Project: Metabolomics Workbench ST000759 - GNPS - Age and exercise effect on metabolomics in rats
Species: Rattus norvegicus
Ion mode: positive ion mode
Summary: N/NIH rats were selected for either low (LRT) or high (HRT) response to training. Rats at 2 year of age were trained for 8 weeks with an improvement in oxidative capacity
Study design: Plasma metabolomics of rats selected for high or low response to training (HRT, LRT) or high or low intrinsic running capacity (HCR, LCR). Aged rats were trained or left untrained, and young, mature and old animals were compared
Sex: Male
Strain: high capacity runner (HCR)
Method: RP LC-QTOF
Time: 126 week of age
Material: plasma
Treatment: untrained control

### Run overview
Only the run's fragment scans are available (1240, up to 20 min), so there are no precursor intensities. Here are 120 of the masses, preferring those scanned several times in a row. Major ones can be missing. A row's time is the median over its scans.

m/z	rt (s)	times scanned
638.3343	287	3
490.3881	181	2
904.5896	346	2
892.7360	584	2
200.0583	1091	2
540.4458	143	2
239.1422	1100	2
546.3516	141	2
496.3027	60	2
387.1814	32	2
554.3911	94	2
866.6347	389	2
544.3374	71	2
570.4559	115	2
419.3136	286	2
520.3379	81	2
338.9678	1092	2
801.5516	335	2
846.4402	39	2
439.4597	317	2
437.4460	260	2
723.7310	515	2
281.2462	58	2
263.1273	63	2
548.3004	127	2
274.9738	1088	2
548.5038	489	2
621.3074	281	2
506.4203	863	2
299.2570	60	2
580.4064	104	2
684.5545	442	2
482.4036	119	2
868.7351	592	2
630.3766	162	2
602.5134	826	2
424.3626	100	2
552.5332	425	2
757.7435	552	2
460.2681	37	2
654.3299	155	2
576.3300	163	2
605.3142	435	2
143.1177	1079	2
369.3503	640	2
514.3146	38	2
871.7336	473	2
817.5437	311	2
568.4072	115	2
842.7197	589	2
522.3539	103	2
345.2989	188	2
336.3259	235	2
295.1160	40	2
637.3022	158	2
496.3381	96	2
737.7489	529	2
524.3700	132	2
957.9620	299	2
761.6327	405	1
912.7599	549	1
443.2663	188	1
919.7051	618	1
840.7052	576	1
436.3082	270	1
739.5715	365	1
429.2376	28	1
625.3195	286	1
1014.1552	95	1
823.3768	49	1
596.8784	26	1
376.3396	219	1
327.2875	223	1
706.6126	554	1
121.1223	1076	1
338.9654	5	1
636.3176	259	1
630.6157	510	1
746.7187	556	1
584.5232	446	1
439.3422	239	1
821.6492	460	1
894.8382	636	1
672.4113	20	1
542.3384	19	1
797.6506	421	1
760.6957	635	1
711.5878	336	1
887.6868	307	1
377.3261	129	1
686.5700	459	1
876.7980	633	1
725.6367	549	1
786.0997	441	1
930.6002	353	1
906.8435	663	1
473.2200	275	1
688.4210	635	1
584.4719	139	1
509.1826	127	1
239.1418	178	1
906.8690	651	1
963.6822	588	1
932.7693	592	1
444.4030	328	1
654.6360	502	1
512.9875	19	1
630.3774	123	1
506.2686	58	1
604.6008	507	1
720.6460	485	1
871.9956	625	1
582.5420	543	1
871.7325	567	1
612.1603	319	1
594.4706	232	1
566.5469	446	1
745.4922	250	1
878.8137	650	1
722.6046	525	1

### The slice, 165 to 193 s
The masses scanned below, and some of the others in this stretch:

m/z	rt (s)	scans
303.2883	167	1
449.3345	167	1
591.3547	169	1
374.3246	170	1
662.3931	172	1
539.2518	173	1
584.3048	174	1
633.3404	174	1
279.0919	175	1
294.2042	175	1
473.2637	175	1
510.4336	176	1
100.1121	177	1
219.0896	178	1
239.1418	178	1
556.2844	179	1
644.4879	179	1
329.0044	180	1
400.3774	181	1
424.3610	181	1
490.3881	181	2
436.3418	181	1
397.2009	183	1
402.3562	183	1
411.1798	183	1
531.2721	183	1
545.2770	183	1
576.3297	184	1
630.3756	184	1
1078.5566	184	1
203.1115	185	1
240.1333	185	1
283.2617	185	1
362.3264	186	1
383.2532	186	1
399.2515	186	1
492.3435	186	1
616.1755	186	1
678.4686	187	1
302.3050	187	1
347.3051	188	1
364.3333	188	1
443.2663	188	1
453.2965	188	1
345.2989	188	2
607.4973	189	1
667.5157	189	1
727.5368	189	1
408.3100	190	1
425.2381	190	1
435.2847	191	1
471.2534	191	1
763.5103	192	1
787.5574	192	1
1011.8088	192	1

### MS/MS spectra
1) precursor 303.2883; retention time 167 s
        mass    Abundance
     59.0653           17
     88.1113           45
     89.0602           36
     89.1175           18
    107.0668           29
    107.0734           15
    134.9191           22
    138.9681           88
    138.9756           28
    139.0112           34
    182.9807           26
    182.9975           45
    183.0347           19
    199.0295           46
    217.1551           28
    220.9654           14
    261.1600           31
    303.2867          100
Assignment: Low-mass fragments fit 89.0602 C4H9O2+, 88.1113 C5H14N+. Often a marker: 89.0602 (polyethylene glycol unit); isomers are possible. No formula scored well. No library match.

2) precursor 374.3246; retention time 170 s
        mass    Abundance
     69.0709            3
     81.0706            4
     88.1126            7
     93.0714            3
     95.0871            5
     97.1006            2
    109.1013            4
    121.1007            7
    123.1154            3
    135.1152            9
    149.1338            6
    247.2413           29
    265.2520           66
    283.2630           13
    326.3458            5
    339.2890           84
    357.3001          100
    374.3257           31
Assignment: [M+NH4]+ of MG 18:1, C21H40O4.
Assigned peaks:
  109.1013 = C8H13+
  121.1007 = C9H13+
  247.2413 = C18H31+
  265.2520 = C18H33O+
  283.2630 = C18H35O2+
  339.2890 = C21H39O3+
  357.3001 = C21H41O4+
  374.3257 = C21H44NO4+ (precursor)

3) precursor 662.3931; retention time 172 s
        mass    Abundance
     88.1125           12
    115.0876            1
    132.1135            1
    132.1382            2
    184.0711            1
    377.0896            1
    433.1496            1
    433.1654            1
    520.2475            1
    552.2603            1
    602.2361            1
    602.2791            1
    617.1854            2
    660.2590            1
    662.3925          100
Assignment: Low-mass fragments fit 132.1382 C7H18NO+, 132.1135 C5H14N3O+, 88.1125 C5H14N+. No formula scored well. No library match.

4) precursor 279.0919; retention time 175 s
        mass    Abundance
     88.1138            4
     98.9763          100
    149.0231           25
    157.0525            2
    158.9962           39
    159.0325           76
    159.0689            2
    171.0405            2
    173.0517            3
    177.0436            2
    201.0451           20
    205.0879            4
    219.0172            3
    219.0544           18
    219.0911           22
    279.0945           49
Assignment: Reads as metal adduct ion.

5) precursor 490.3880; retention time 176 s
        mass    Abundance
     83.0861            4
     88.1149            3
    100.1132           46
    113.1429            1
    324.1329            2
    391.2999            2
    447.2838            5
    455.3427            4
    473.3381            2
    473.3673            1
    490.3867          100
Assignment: Ion C30H52NO4+, likely [M+H]+ of C30H51NO4; structure open.
Assigned peaks:
  83.0861 = C6H11+
  100.1132 = C6H14N+
  391.2999 = C28H39O+
  490.3867 = C30H52NO4+ (precursor)

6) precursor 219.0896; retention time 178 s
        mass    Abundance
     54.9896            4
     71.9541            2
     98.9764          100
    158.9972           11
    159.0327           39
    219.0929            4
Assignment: Reads as metal adduct ion.

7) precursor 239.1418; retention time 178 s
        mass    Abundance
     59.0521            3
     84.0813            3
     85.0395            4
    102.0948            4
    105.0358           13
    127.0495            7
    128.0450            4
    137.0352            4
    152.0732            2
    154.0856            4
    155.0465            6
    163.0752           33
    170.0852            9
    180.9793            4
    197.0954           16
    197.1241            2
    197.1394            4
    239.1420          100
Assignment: Neutral losses: C3H6 to 197.0954. No formula scored well. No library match.

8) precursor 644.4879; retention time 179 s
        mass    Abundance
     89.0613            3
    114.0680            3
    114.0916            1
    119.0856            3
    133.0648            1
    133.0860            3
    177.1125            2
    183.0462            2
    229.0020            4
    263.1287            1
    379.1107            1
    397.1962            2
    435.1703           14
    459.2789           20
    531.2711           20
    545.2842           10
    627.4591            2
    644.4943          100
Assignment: Tentative composition C32H70NO11+. This scan alone may not settle the call.

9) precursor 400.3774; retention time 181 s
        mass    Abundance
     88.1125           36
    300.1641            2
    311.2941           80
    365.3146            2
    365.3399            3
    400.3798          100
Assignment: Tentative composition C24H50NO3+.
Ranked candidates for C24H50NO3 [M]+:
  2-hydroxyethyl-dimethyl-(2-octadecanoyloxyethyl)azanium, CCCCCCCCCCCCCCCCCC(=O)OCC[N+](C)(C)CCO: 0.14
  not listed: 0.86
Assigned peaks:
  88.1125 = C5H14N+
  311.2941 = C20H39O2+
  400.3798 = C24H50NO3+ (precursor)

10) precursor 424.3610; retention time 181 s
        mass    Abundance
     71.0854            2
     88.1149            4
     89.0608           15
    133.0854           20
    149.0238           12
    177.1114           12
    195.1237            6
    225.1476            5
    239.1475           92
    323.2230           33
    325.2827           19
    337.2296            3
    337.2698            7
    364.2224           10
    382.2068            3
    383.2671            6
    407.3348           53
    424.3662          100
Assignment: Ion formula C22H50NO6+; adduct and structure open. This scan alone may not settle the call.

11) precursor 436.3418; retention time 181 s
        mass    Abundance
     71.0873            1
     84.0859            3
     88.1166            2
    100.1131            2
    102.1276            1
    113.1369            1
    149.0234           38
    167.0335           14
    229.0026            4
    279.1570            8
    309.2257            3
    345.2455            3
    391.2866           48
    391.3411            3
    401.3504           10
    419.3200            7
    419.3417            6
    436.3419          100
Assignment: Tentative composition C26H46NO4+. This scan alone may not settle the call.
Ranked candidates for C26H42O4 [M+NH4]+:
  Dinonyl phthalate, CCCCCCCCCOC(=O)c1ccccc1C(=O)OCCCCCCCCC: 0.05
  2-octadecoxycarbonylbenzoic acid, CCCCCCCCCCCCCCCCCCOC(=O)c1ccccc1C(=O)O: 0.04
  Octyl decyl phthalate, CCCCCCCCCCOC(=O)c1ccccc1C(=O)OCCCCCCCC: 0.03
  bis(2-ethylheptyl) benzene-1,2-dicarboxylate, CCCCCC(CC)COC(=O)c1ccccc1C(=O)OCC(CC)CCCCC: 0.03
  not listed: 0.85
Assigned peaks:
  149.0234 = C8H5O3+
  167.0335 = C8H7O4+
  391.2866 = C24H39O4+
  419.3417 = C26H45NO3+•
  436.3419 = C26H46NO4+ (precursor)

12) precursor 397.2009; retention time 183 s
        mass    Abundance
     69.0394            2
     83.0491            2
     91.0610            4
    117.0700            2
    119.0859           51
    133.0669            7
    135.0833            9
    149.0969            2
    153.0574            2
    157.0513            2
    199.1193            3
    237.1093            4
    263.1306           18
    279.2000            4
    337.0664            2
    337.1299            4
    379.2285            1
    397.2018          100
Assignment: Ion formula C24H29O5+; adduct and structure open. This scan alone may not settle the call.
Assigned peaks:
  117.0700 = C9H9+
  119.0859 = C9H11+
  397.2018 = C24H29O5+ (precursor)

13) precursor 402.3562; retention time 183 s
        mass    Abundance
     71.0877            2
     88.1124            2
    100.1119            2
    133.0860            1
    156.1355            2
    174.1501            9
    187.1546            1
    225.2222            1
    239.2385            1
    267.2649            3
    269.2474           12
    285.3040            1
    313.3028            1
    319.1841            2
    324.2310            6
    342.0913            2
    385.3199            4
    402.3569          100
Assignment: Tentative composition C23H48NO4+.
Assigned peaks:
  88.1124 = C5H14N+
  100.1119 = C6H14N+
  174.1501 = C9H20NO2+
  225.2222 = C15H29O+
  239.2385 = C16H31O+
  269.2474 = C17H33O2+
  402.3569 = C23H48NO4+ (precursor)

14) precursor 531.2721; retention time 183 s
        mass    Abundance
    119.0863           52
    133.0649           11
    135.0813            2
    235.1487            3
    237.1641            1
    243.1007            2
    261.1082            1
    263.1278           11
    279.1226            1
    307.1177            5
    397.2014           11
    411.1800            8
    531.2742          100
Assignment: Tentative composition C33H39O6+. Another ion of the same compound would help confirm this.
Assigned peaks:
  119.0863 = C9H11+
  133.0649 = C9H9O+
  235.1487 = C18H19+
  243.1007 = C15H15O3+
  263.1278 = C15H19O4+
  307.1177 = C16H19O6+
  397.2014 = C24H29O5+
  411.1800 = C24H27O6+
  531.2742 = C33H39O6+ (precursor)

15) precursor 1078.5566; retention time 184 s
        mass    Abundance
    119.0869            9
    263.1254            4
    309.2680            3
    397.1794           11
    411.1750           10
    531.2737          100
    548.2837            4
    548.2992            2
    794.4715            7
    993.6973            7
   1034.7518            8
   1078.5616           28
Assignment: Tentative composition C66H80NO12+. Another ion of the same compound would help confirm this.

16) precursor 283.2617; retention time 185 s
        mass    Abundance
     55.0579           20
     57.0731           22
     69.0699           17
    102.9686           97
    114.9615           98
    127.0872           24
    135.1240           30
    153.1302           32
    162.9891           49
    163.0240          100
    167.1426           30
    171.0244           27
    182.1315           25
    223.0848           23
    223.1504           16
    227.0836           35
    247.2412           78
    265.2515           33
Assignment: Ion formula C18H35O2+; adduct and structure open.

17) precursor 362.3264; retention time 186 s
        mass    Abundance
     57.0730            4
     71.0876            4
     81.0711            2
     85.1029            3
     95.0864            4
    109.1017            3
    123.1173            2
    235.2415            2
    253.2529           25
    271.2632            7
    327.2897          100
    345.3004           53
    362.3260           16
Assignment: Probably MG 17:0, C20H40O4, as [M+NH4]+.
Assigned peaks:
  95.0864 = C7H11+
  253.2529 = C17H33O+
  271.2632 = C17H35O2+
  327.2897 = C20H39O3+
  345.3004 = C20H41O4+
  362.3260 = C20H44NO4+ (precursor)

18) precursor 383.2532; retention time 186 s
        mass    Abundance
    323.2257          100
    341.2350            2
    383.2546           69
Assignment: Appears at about the same time as scan 17, and the two masses fit one molecule, C20H40O4, as [M+NH4]+ there and [M+K]+ here. That would make the ion C20H40KO4+.

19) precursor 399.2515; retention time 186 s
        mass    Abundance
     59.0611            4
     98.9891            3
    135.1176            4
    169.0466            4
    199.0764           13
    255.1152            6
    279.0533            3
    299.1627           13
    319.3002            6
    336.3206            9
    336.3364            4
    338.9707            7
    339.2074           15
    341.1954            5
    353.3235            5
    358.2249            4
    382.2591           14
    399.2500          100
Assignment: Ion formula C18H40O7P+; adduct and structure open. This scan alone may not settle the call.

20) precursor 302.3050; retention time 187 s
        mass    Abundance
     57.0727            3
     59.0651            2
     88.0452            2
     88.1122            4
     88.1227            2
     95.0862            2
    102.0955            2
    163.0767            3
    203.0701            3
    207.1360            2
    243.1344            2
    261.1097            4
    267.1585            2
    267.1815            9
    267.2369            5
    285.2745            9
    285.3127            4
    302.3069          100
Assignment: Tentative composition C18H40NO2+. This scan alone may not settle the call.

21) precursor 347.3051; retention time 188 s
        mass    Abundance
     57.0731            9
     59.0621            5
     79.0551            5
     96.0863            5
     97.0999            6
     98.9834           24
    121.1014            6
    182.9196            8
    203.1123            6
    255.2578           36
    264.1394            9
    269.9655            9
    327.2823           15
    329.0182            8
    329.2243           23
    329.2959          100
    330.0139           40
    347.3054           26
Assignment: Neutral losses: H2O to 329.2959. Low-mass fragments fit 121.1014 C9H13+. No formula scored well. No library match.

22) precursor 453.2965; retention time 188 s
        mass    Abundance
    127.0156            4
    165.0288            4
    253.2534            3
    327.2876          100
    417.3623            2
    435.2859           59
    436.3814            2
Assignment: Tentative composition C22H46O7P+. This scan alone may not settle the call.

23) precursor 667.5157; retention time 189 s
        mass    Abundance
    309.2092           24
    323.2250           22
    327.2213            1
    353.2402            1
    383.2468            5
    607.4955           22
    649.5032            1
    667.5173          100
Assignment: Neutral losses: C2H4O2 to 607.4955. Tentative formulas, best first: C38H72N2O5P+, score 0.25. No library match.

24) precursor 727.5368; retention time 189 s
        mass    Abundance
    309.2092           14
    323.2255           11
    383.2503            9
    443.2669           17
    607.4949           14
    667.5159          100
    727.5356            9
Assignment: Tentative formulas, best first: C40H76N2O7P+, score 0.21. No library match.

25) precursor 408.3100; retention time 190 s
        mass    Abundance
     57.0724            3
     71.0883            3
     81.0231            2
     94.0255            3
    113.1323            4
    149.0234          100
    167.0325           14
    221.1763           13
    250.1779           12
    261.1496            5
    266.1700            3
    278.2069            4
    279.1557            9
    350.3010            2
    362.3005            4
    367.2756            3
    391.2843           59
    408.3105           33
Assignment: Ion C24H42NO4+, likely [M+NH4]+ of C24H38O4; structure open.
Assigned peaks:
  149.0234 = C8H5O3+
  221.1763 = C11H25O4+
  391.2843 = C24H39O4+
  408.3105 = C24H42NO4+ (precursor)

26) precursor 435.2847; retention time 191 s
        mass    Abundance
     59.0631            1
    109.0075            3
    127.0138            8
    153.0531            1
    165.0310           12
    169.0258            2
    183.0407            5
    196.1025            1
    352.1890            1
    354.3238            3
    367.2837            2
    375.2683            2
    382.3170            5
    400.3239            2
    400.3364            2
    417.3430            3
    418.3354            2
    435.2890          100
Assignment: Tentative composition C22H44O6P+. Another ion of the same compound would help confirm this.

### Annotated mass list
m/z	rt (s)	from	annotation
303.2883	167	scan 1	no label
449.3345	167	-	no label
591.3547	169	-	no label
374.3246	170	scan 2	MG 18:1, C21H40O4 [M+NH4]+
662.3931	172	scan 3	no label
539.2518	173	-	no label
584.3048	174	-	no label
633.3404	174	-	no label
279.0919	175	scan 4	probably a metal adduct ion
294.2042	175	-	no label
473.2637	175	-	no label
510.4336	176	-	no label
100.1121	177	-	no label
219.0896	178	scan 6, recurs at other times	probably a metal adduct ion (perhaps background, or a peak's tail)
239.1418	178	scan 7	no label
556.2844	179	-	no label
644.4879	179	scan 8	tentatively C32H70NO11+
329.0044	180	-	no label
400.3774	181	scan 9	tentatively C24H50NO3+
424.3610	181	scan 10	probably C22H50NO6+
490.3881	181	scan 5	probably C30H51NO4 [M+H]+
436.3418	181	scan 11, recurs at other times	tentatively C26H46NO4+ (perhaps background, or a peak's tail)
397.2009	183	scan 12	probably C24H29O5+
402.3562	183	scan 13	tentatively C23H48NO4+
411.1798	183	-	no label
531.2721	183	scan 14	tentatively C33H39O6+
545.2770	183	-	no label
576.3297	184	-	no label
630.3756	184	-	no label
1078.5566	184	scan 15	tentatively C66H80NO12+
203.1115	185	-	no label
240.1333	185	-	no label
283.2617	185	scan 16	probably C18H35O2+
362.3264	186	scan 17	likely MG 17:0, C20H40O4 [M+NH4]+
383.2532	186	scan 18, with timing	probably [M+K]+ of the molecule that gives 362.3264 (likely MG 17:0)
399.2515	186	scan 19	probably C18H40O7P+
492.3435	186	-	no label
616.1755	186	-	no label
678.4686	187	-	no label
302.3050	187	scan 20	tentatively C18H40NO2+
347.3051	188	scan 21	no label
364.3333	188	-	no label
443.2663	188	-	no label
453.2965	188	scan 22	tentatively C22H46O7P+
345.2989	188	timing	probably [M+H]+ of the molecule that gives 362.3264 (likely MG 17:0)
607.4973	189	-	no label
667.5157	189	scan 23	no label
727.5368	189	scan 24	no label
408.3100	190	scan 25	probably C24H38O4 [M+NH4]+
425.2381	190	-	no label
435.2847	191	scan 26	tentatively C22H44O6P+
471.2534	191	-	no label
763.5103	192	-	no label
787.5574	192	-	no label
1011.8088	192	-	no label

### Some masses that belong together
- At 186 s, 3 masses probably come from one molecule, likely MG 17:0 (C20H40O4): 362.3264 [M+NH4]+, 345.2989 [M+H]+ and 383.2532 [M+K]+.